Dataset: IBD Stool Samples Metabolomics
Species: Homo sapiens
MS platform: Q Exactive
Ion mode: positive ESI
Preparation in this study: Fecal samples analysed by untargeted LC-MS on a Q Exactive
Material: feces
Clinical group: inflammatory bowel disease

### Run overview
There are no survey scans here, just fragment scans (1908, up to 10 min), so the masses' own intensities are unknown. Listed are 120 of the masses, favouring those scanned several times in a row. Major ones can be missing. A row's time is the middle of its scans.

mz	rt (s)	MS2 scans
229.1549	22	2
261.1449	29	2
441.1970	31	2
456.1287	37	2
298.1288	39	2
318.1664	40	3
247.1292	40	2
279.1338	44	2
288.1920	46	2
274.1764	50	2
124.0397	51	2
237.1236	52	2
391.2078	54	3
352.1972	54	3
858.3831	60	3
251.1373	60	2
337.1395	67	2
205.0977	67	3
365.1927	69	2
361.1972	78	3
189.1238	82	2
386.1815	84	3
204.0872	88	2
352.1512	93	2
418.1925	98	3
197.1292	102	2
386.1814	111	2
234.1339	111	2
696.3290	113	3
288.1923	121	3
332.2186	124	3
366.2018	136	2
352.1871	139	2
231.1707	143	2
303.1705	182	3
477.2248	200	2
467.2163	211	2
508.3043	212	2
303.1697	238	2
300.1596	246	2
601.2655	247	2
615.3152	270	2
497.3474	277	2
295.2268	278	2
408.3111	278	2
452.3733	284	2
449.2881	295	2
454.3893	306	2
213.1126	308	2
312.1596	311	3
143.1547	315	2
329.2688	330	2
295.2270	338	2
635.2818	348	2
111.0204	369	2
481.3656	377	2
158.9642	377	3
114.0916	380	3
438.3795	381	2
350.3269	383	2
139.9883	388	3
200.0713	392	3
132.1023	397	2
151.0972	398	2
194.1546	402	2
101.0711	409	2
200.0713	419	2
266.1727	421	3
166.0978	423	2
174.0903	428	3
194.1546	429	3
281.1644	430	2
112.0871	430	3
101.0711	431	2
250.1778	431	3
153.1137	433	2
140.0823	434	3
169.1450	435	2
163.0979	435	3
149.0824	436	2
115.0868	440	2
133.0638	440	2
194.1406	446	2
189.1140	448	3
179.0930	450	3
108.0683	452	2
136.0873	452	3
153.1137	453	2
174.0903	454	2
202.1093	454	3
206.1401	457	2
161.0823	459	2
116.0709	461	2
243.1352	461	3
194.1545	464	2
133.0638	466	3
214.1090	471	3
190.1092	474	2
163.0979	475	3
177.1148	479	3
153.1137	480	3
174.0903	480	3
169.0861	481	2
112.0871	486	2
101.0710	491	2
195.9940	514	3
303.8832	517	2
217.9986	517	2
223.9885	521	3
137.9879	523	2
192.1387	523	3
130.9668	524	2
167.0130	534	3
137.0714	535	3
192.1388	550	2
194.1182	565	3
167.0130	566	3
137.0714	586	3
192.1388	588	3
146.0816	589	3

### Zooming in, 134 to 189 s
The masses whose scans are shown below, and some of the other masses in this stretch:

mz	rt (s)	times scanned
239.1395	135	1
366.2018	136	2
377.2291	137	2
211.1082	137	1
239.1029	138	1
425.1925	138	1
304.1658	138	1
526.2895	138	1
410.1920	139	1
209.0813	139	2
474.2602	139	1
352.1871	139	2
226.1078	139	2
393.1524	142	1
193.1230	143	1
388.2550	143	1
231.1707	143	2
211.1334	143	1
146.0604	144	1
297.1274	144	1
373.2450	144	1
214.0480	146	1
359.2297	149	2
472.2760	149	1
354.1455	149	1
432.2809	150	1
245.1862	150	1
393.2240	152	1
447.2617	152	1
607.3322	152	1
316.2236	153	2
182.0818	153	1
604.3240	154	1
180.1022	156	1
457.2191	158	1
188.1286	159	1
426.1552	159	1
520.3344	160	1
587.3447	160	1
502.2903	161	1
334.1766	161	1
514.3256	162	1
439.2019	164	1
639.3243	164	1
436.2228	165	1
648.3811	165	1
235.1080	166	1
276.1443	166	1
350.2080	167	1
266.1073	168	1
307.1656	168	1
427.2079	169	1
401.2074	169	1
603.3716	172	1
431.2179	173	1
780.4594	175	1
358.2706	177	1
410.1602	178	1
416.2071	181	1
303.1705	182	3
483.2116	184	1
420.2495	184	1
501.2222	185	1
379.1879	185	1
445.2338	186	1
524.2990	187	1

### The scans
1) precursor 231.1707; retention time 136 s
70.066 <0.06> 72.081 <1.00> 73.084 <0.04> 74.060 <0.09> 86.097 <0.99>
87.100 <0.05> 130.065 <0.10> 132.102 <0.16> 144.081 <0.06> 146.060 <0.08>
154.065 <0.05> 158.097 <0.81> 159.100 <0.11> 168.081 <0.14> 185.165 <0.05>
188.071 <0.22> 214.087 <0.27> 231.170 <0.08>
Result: Ion C11H23N2O3+, likely [M+H]+ of C11H22N2O3; structure open. Estimated probability 0.96.
Peak formulas, by exact mass:
70.066 = C4H8N+ (C7H15NO3 lost)
72.081 = C4H10N+ (C7H13NO3 lost)
74.060 = C3H8NO+ (C8H15NO2 lost)
86.097 = C5H12N+ (C6H11NO3 lost)
132.102 = C6H14NO2+ (C5H9NO lost)
185.165 = C10H21N2O+ (CH2O2 lost)
231.170 = precursor
Candidates for C11H22N2O3 [M+H]+, with the chance of each:
0.20 Valylleucine, CC(C)CC(NC(=O)C(N)C(C)C)C(=O)O
0.08 ValylIsoleucine, CCC(C)C(NC(=O)C(N)C(C)C)C(=O)O
0.05 2-(5-aminopentanoylamino)-4-methylpentanoic acid, CC(C)CC(NC(=O)CCCCN)C(=O)O
0.67 not listed

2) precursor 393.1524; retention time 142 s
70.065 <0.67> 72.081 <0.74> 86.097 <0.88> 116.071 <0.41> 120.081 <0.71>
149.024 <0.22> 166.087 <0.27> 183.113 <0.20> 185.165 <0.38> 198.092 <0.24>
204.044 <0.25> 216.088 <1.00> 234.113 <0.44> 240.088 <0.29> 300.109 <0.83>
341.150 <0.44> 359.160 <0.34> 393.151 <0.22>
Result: Best ion formula, uncertain: C16H21N6O6+. Estimated probability 0.61.
Peak formulas, by exact mass:
70.065 = C4H8N+
72.081 = C4H10N+
86.097 = C5H12N+
116.071 = C5H10NO2+
120.081 = C8H10N+
149.024 = C8H5O3+
166.087 = C9H12NO2+
183.113 = C9H15N2O2+
198.092 = C13H12NO+ (C3H9N5O5 lost)
216.088 = C10H10N5O+ (C6H11NO5 lost)
234.113 = C13H16NO3+ (C3H5N5O3 lost)
240.088 = C12H10N5O+ (C4H11NO5 lost)
300.109 = C14H14N5O3+ (C2H7NO3 lost)
393.151 = precursor
Candidates for C16H20N6O6 [M+H]+, with the chance of each:
0.52 COC(=O)NC(C(=O)OC)C(O)Cc1c(C)nc2n(C)c3nc[nH]c3c(=O)n12
0.48 not listed

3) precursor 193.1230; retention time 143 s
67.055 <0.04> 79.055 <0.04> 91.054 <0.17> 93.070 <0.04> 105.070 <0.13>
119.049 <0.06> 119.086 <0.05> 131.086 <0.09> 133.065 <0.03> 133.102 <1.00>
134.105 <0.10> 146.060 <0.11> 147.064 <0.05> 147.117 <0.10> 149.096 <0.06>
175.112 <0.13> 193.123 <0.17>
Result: Composition C12H17O2+; not identified further. Estimated probability 1.00.
Peak formulas, by exact mass:
67.055 = C5H7+ (C7H10O2 lost)
79.055 = C6H7+ (C6H10O2 lost)
91.054 = C7H7+ (C5H10O2 lost)
105.070 = C8H9+ (C4H8O2 lost)
119.049 = C8H7O+ (C4H10O lost)
119.086 = C9H11+ (C3H6O2 lost)
131.086 = C10H11+ (C2H6O2 lost)
133.102 = C10H13+ (C2H4O2 lost)
147.117 = C11H15+ (CH2O2 lost)
149.096 = C10H13O+ (C2H4O lost)
175.112 = C12H15O+ (H2O lost)
193.123 = precursor

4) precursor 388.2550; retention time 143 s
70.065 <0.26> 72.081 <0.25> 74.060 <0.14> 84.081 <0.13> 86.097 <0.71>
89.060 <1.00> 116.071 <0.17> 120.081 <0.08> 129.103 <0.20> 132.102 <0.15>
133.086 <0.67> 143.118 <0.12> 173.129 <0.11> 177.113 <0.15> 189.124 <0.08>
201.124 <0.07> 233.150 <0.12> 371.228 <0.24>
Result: Composition C16H38NO9+; not identified further. Estimated probability 0.95. Class: Organooxygen compounds. A better scan would help confirm this.
Peak formulas, by exact mass:
89.060 = C4H9O2+
133.086 = C6H13O3+
177.113 = C8H17O4+
371.228 = C16H35O9+ (NH3 lost)

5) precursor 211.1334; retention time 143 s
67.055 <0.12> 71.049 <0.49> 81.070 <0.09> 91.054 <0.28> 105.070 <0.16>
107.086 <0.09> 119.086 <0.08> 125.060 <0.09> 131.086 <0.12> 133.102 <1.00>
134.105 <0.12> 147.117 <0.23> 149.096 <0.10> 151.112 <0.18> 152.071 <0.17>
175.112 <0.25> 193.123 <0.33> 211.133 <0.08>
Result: Ion C12H19O3+, likely [M+H]+ of C12H18O3; structure open. Estimated probability 0.91.
Peak formulas, by exact mass:
67.055 = C5H7+ (C7H12O3 lost)
71.049 = C4H7O+ (C8H12O2 lost)
81.070 = C6H9+ (C6H10O3 lost)
91.054 = C7H7+ (C5H12O3 lost)
105.070 = C8H9+ (C4H10O3 lost)
107.086 = C8H11+ (C4H8O3 lost)
119.086 = C9H11+ (C3H8O3 lost)
125.060 = C7H9O2+ (C5H10O lost)
131.086 = C10H11+
133.102 = C10H13+ (C2H6O3 lost)
147.117 = C11H15+ (CH2O2 + H2O lost)
149.096 = C10H13O+ (C2H6O2 lost)
151.112 = C10H15O+ (C2H4O2 lost)
175.112 = C12H15O+ (2 H2O lost)
193.123 = C12H17O2+ (H2O lost)
211.133 = precursor
Candidates for C12H18O3 [M+H]+, with the chance of each:
0.39 Jasmonic acid, CCC=CCC1C(=O)CCC1CC(=O)O
0.61 not listed

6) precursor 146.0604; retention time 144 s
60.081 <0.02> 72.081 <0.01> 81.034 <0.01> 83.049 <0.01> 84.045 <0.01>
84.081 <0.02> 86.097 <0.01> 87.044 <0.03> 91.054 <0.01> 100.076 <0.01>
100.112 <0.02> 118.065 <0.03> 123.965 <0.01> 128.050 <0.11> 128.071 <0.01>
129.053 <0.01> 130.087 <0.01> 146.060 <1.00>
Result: Composition C9H8NO+; not identified further. May be an in-source fragment.

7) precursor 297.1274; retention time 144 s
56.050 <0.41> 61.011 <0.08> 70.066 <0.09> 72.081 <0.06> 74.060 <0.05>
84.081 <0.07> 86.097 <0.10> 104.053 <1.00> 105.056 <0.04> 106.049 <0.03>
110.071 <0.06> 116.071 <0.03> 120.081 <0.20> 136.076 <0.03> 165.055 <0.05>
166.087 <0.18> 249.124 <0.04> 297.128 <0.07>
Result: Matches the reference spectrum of H-Met-Phe-OH. Formula C14H20N2O3S, ion [M+H]+, structure C(=O)(O)C(Cc1ccccc1)NC(=O)C(N)CCSC.
Peak formulas, by exact mass:
56.050 = C3H6N+
61.011 = C2H5S+
70.066 = C4H8N+
72.081 = C4H10N+
74.060 = C3H8NO+
84.081 = C5H10N+
86.097 = C5H12N+
104.053 = C4H10NS+ (piece *C(N)CCSC)
116.071 = C5H10NO2+ (C9H11NOS lost)
120.081 = C8H10N+ phenylalanine immonium
166.087 = C9H12NO2+ (piece *NC(Cc1ccccc1)C(=O)O)
249.124 = C13H17N2O3+ (CH4S lost)
297.128 = precursor

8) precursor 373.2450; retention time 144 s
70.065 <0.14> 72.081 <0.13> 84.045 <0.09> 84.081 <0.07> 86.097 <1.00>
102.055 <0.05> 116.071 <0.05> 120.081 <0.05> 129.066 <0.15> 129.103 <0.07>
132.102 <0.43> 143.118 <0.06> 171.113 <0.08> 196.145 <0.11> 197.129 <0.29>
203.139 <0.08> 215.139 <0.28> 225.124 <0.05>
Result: Tentatively Gln-Leu-Ile, CCC(C)C(NC(=O)C(CC(C)C)NC(=O)C(N)CCC(N)=O)C(=O)O or a related isomer (C17H32N4O5, [M+H]+). Estimated probability 0.51.
Peak formulas, by exact mass:
70.065 = C4H8N+
72.081 = C4H10N+
84.045 = C4H6NO+
84.081 = C5H10N+
86.097 = C5H12N+
102.055 = C4H8NO2+
116.071 = C5H10NO2+
120.081 = C8H10N+
129.066 = C5H9N2O2+
129.103 = C6H13N2O+
132.102 = C6H14NO2+
143.118 = C7H15N2O+
171.113 = C8H15N2O2+
196.145 = C10H18N3O+ (C7H15NO4 lost)
197.129 = C10H17N2O2+ (C7H16N2O3 lost)
203.139 = C9H19N2O3+ (C8H14N2O2 lost)
215.139 = C10H19N2O3+ (C7H14N2O2 lost)
225.124 = C11H17N2O3+ (C6H16N2O2 lost)

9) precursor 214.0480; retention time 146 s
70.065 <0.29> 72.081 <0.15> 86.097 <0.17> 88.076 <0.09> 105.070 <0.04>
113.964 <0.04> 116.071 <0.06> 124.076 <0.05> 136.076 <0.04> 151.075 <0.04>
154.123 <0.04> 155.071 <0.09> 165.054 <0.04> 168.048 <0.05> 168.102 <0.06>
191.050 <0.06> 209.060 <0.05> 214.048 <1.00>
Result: Best ion formula, uncertain: C10H9NNaO3+. Another ion of the same compound would help confirm this.

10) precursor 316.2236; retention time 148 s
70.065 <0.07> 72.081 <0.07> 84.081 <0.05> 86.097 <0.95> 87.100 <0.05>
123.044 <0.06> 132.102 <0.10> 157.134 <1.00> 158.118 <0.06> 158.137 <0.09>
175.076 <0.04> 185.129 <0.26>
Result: Ion C15H30N3O4+, likely [M+H]+ of C15H29N3O4; structure open. Estimated probability 0.99.
Peak formulas, by exact mass:
70.065 = C4H8N+
72.081 = C4H10N+
84.081 = C5H10N+
86.097 = C5H12N+
123.044 = C7H7O2+
132.102 = C6H14NO2+ (C9H16N2O2 lost)
157.134 = C8H17N2O+ (C7H13NO3 lost)
158.118 = C8H16NO2+ (C7H14N2O2 lost)
185.129 = C9H17N2O2+ (C6H13NO2 lost)
Candidates for C15H29N3O4 [M+H]+, with the chance of each:
0.08 Ala-Ile-Ile, CCC(C)C(NC(=O)C(NC(=O)C(C)N)C(C)CC)C(=O)O
0.06 Ala-Ile-Leu, CCC(C)C(NC(=O)C(C)N)C(=O)NC(CC(C)C)C(=O)O
0.05 Ala-Leu-Ile, CCC(C)C(NC(=O)C(CC(C)C)NC(=O)C(C)N)C(=O)O
0.03 Ala-Leu-Leu, CC(C)CC(NC(=O)C(CC(C)C)NC(=O)C(C)N)C(=O)O
0.78 not listed

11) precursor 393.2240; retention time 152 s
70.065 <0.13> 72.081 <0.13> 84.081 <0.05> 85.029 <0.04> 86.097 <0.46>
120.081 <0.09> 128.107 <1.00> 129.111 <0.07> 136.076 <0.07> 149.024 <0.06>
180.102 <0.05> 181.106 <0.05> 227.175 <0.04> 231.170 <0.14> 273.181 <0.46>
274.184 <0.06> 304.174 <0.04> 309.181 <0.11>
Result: Ion C17H33N2O8+, likely [M+H]+ of C17H32N2O8; structure open. A better scan would help confirm this. Estimated probability 0.78.
Peak formulas, by exact mass:
70.065 = C4H8N+
72.081 = C4H10N+
84.081 = C5H10N+
86.097 = C5H12N+
120.081 = C8H10N+
128.107 = C7H14NO+
136.076 = C8H10NO+
149.024 = C8H5O3+
180.102 = C10H14NO2+
227.175 = C12H23N2O2+ (C5H10O6 lost)
231.170 = C11H23N2O3+ (C6H10O5 lost)
273.181 = C13H25N2O4+ (C4H8O4 lost)
309.181 = C16H25N2O4+

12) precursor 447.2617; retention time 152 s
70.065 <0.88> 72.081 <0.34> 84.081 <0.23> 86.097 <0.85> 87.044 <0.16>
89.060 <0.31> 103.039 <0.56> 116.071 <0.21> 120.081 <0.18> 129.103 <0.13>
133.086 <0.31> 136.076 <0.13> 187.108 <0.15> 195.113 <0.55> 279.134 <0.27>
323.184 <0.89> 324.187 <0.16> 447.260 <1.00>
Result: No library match. No confident formula. Small ions: 136.076 C8H10NO+, 133.086 C6H13O3+, 129.103 C6H13N2O+, 120.081 C8H10N+, 116.071 C5H10NO2+, 103.039 C4H7O3+, 89.060 C4H9O2+, 87.044 C4H7O2+, 86.097 C5H12N+, 84.081 C5H10N+, 72.081 C4H10N+, 70.065 C4H8N+.

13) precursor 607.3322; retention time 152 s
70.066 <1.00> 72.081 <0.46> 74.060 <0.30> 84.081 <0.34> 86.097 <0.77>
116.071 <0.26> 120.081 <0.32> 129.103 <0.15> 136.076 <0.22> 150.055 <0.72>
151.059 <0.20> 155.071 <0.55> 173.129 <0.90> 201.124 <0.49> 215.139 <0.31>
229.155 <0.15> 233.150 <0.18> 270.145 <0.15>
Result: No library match. Tentative formulas, best first: C28H48N4NaO9+ 0.22; C34H47N4O4S+ 0.10. Small ions: 173.129 C8H17N2O2+, 155.071 C8H11O3+, 136.076 C8H10NO+, 129.103 C6H13N2O+, 120.081 C8H10N+, 116.071 C5H10NO2+, 86.097 C5H12N+, 84.081 C5H10N+, 74.060 C3H8NO+, 72.081 C4H10N+, 70.066 C4H8N+.

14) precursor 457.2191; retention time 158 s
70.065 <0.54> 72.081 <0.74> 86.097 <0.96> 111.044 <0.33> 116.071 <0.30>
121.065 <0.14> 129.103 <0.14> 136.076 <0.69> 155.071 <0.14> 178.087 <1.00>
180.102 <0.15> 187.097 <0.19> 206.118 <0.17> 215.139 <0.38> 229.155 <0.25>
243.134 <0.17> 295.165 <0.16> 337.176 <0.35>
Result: Ion C21H33N2O9+, likely [M+H]+ of C21H32N2O9; structure open. Estimated probability 0.70.
Peak formulas, by exact mass:
70.065 = C4H8N+
72.081 = C4H10N+
86.097 = C5H12N+
111.044 = C6H7O2+
116.071 = C5H10NO2+
121.065 = C8H9O+
129.103 = C6H13N2O+
136.076 = C8H10NO+
155.071 = C8H11O3+
178.087 = C10H12NO2+
180.102 = C10H14NO2+
187.097 = C9H15O4+
206.118 = C12H16NO2+
215.139 = C10H19N2O3+
229.155 = C11H21N2O3+
243.134 = C11H19N2O4+
295.165 = C15H23N2O4+ (C6H10O5 lost)
337.176 = C17H25N2O5+ (C4H8O4 lost)

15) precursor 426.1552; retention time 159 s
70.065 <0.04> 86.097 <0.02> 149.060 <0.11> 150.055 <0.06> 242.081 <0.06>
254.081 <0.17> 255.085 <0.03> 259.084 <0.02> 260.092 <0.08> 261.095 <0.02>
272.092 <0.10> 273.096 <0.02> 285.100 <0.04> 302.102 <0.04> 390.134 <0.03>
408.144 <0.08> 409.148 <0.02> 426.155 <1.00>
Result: Best ion formula, uncertain: C23H24NO7+. Estimated probability 0.82.
Peak formulas, by exact mass:
70.065 = C4H8N+
86.097 = C5H12N+
149.060 = C9H9O2+
150.055 = C8H8NO2+
242.081 = C14H12NO3+ (C9H12O4 lost)
254.081 = C15H12NO3+ (C8H12O4 lost)
259.084 = C14H13NO4+•
260.092 = C14H14NO4+ (C9H10O3 lost)
272.092 = C15H14NO4+ (C8H10O3 lost)
285.100 = C16H15NO4+•
302.102 = C16H16NO5+ (C7H8O2 lost)
390.134 = C23H20NO5+ (2 H2O lost)
408.144 = C23H22NO6+ (H2O lost)
426.155 = precursor

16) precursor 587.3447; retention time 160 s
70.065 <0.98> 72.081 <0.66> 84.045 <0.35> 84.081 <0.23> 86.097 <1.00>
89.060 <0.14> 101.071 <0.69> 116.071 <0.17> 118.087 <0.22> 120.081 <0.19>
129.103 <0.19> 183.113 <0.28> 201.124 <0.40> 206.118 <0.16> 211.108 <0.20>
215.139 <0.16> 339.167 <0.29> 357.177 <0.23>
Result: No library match. Tentative formulas, best first: C31H47N4O7+ 0.34. Small ions: 129.103 C6H13N2O+, 120.081 C8H10N+, 118.087 C5H12NO2+, 116.071 C5H10NO2+, 101.071 C4H9N2O+, 89.060 C4H9O2+, 86.097 C5H12N+, 84.081 C5H10N+, 84.045 C4H6NO+, 72.081 C4H10N+, 70.065 C4H8N+.

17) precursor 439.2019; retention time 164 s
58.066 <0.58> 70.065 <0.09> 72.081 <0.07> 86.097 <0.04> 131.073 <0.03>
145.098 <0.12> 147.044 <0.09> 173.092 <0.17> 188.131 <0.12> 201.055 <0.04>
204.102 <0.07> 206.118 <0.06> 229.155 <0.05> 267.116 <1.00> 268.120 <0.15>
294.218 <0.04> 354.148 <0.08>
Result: [M+H]+ of C20H30N4O5S; probably CC(C)(N)C(=O)NC(CO)C(=O)N1CCC2(CC1)CN(S(C)(=O)=O)c1ccccc12 or a near isomer. Estimated probability 0.70. Class: Carboxylic acids and derivatives.
Peak formulas, by exact mass:
58.066 = C3H8N+
70.065 = C4H8N+
72.081 = C4H10N+
86.097 = C5H12N+
145.098 = C6H13N2O2+
147.044 = C9H7O2+
173.092 = C7H13N2O3+
188.131 = C12H16N2+•
204.102 = C12H14NO2+
206.118 = C12H16NO2+
229.155 = C11H21N2O3+
267.116 = C13H19N2O2S+ (C7H12N2O3 lost)
294.218 = C16H28N3O2+ (C4H3NO3S lost)
354.148 = C16H24N3O4S+ (C4H7NO lost)

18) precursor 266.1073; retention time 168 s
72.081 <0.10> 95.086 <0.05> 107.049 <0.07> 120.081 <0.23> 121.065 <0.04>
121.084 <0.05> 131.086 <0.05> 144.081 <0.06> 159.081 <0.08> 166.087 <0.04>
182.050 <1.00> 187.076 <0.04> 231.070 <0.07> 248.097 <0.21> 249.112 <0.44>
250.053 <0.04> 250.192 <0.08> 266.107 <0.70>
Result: [M+H]+ of C11H15N5OS; best candidate, uncertain: CSc1nc(NCC=C(C)CO)c2[nH]cnc2n1. Estimated probability 0.67. Class: Imidazopyrimidines. A better scan would help confirm this.
Peak formulas, by exact mass:
72.081 = C4H10N+ (C7H6N4OS lost)
95.086 = C7H11+ (C4H5N5OS lost)
107.049 = C7H7O+ (C4H9N5S lost)
120.081 = C8H10N+ (C3H6N4OS lost)
121.065 = C8H9O+ (C3H7N5S lost)
182.050 = C6H8N5S+ (C5H8O lost)
231.070 = C11H11N4S+ (H2O + NH3 lost)
248.097 = C11H14N5S+ (H2O lost)
266.107 = precursor
Candidates for C11H15N5OS [M+H]+, with the chance of each:
0.67 CSc1nc(NCC=C(C)CO)c2[nH]cnc2n1
0.33 not listed

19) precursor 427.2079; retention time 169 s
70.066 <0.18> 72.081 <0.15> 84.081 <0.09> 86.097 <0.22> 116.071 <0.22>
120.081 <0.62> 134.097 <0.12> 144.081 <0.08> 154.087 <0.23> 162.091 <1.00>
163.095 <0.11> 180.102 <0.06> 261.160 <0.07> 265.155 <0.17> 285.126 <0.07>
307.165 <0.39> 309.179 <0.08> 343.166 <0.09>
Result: Best ion formula, uncertain: C20H31N2O8+. Estimated probability 0.51.
Peak formulas, by exact mass:
70.066 = C4H8N+
72.081 = C4H10N+
84.081 = C5H10N+
86.097 = C5H12N+
116.071 = C5H10NO2+
120.081 = C8H10N+
134.097 = C9H12N+
144.081 = C10H10N+
154.087 = C8H12NO2+
162.091 = C10H12NO+
180.102 = C10H14NO2+
261.160 = C15H21N2O2+ (C5H10O6 lost)
265.155 = C14H21N2O3+ (C6H10O5 lost)
307.165 = C16H23N2O4+ (C4H8O4 lost)
343.166 = C19H23N2O4+

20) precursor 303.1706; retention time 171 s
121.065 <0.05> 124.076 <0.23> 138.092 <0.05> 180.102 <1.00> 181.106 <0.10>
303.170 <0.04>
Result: Best ion formula, uncertain: C17H23N2O3+. Estimated probability 0.53.
Peak formulas, by exact mass:
121.065 = C8H9O+ (C9H14N2O2 lost)
124.076 = C7H10NO+ (C10H13NO2 lost)
138.092 = C8H12NO+ (C9H11NO2 lost)
180.102 = C10H14NO2+ (C7H9NO lost)
303.170 = precursor

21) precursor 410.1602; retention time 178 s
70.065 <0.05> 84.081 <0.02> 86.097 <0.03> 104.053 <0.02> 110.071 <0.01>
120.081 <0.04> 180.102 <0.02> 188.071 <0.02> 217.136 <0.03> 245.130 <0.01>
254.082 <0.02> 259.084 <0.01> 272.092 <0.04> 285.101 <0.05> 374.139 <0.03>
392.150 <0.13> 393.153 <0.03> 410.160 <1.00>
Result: Best ion formula, uncertain: C23H24NO6+. Estimated probability 0.55.
Peak formulas, by exact mass:
70.065 = C4H8N+
84.081 = C5H10N+
86.097 = C5H12N+
120.081 = C8H10N+
180.102 = C10H14NO2+
188.071 = C11H10NO2+
254.082 = C15H12NO3+ (C8H12O3 lost)
272.092 = C15H14NO4+ (C8H10O2 lost)
285.101 = C16H15NO4+•
374.139 = C23H20NO4+ (2 H2O lost)
392.150 = C23H22NO5+ (H2O lost)
410.160 = precursor

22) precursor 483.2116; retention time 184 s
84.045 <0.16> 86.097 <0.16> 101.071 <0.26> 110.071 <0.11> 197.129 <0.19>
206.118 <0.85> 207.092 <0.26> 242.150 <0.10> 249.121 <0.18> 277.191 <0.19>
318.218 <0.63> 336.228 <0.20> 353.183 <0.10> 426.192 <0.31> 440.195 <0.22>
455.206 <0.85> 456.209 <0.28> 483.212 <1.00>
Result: Best ion formula, uncertain: C25H28N6NaO3+. Another ion of the same compound would help confirm this. Estimated probability 0.84.
Peak formulas, by exact mass:
84.045 = C4H6NO+
86.097 = C5H12N+
101.071 = C4H9N2O+
110.071 = C5H8N3+
197.129 = C10H17N2O2+
206.118 = C12H16NO2+
207.092 = C14H11N2+
242.150 = C11H20N3O3+
249.121 = C11H18N2NaO3+
353.183 = C17H24N5NaO2+•
483.212 = precursor

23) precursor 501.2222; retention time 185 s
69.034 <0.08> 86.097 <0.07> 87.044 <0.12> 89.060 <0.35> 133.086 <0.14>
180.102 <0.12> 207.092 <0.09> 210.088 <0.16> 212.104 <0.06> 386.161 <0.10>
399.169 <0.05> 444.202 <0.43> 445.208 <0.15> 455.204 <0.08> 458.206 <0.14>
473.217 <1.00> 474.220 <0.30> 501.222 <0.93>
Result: Ion C25H30N6NaO4+, likely [M+Na]+ of C25H30N6O4; structure open.

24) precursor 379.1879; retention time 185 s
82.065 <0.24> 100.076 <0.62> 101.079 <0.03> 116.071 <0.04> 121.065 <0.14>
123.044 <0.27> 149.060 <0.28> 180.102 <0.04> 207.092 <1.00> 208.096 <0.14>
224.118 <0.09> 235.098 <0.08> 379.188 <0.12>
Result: Best ion formula, uncertain: C20H23N6O2+. Estimated probability 0.66.
Peak formulas, by exact mass:
82.065 = C5H8N+
100.076 = C5H10NO+
116.071 = C5H10NO2+
121.065 = C8H9O+
123.044 = C7H7O2+
149.060 = C9H9O2+
180.102 = C10H14NO2+ (C10H9N5 lost)
207.092 = C14H11N2+ (C6H12N4O2 lost)
224.118 = C14H14N3+ (C6H9N3O2 lost)
235.098 = C14H11N4+ (C6H12N2O2 lost)
379.188 = precursor
Candidates for C20H22N6O2 [M+H]+, with the chance of each:
0.13 NC1(C(=O)NCc2ccc(-c3ccccc3-c3nn[nH]n3)cc2)CCC(O)C1 (in silico)
0.87 not listed

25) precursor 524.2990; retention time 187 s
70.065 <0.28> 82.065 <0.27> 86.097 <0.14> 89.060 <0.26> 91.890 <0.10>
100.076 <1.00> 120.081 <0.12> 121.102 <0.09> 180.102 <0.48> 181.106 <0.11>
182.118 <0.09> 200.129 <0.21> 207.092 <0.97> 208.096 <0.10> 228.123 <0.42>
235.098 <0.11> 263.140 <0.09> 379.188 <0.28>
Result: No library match. No confident formula. Small ions: 121.102 C9H13+, 120.081 C8H10N+, 100.076 C5H10NO+, 89.060 C4H9O2+, 86.097 C5H12N+, 82.065 C5H8N+, 70.065 C4H8N+.

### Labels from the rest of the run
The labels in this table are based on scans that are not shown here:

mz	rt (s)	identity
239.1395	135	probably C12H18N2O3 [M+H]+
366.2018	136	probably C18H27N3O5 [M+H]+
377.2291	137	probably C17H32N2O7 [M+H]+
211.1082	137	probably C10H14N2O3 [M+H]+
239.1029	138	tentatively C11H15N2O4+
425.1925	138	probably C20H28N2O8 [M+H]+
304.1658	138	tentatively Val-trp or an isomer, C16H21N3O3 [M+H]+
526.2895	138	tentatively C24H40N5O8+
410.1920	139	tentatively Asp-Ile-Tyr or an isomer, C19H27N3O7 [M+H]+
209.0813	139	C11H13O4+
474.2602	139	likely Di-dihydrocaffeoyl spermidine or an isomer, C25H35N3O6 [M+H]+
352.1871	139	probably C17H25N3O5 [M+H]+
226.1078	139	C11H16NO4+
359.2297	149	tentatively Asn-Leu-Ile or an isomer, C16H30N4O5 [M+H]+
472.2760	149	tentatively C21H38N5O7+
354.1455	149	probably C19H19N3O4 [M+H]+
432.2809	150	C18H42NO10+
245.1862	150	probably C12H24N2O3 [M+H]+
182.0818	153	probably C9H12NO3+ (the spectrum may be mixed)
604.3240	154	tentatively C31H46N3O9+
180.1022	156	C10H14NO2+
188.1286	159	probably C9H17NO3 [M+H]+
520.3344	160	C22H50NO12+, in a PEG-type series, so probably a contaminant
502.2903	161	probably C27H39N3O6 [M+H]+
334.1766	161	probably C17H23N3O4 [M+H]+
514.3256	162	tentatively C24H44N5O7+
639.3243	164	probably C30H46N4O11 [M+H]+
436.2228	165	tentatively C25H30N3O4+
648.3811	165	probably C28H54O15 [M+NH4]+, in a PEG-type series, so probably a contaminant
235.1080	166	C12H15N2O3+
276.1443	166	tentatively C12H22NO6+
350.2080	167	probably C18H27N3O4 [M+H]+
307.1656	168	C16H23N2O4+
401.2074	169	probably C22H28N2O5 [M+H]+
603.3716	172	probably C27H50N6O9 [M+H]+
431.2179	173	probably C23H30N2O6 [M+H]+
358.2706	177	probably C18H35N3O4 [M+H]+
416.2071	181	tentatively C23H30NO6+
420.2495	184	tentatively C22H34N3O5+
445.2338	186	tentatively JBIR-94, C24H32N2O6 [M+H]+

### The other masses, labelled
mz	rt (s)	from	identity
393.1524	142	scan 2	tentatively C16H21N6O6+
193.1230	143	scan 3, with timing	probably [M+H-H2O]+ of the molecule that gives 211.1334 (C12H18O3)
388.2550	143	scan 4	probably C16H38NO9+
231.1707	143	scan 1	probably C11H22N2O3 [M+H]+
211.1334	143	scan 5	probably C12H18O3 [M+H]+
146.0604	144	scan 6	probably C9H8NO+
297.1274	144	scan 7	putatively H-Met-Phe-OH, C14H20N2O3S [M+H]+
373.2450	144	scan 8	tentatively Gln-Leu-Ile or an isomer, C17H32N4O5 [M+H]+
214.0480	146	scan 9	tentatively C10H9NNaO3+
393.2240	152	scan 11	probably C17H32N2O8 [M+H]+
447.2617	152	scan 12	unlabelled
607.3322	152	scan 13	unlabelled
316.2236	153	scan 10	probably C15H29N3O4 [M+H]+
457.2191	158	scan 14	probably C21H32N2O9 [M+H]+
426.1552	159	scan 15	tentatively C23H24NO7+
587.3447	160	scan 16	unlabelled
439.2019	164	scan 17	likely CC(C)(N)C(=O)NC(CO)C(=O)N1CCC2(CC1)CN(S(C)(=O)=O)c1ccccc12 or an isomer, C20H30N4O5S [M+H]+
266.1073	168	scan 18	tentatively CSc1nc(NCC=C(C)CO)c2[nH]cnc2n1, C11H15N5OS [M+H]+
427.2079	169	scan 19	tentatively C20H31N2O8+
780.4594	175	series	probably a PEG-type polymer or detergent, one of a series 44.026 Da apart in neutral mass
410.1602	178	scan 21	tentatively C23H24NO6+
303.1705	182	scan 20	tentatively C17H23N2O3+
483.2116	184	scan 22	tentatively C25H28N6NaO3+
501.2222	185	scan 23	probably C25H30N6O4 [M+Na]+
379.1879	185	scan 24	tentatively C20H23N6O2+
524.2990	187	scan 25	unlabelled

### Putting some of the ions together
- At 143 s, 2 masses probably come from one molecule, C12H18O3: 211.1334 [M+H]+ and 193.1230 [M+H-H2O]+.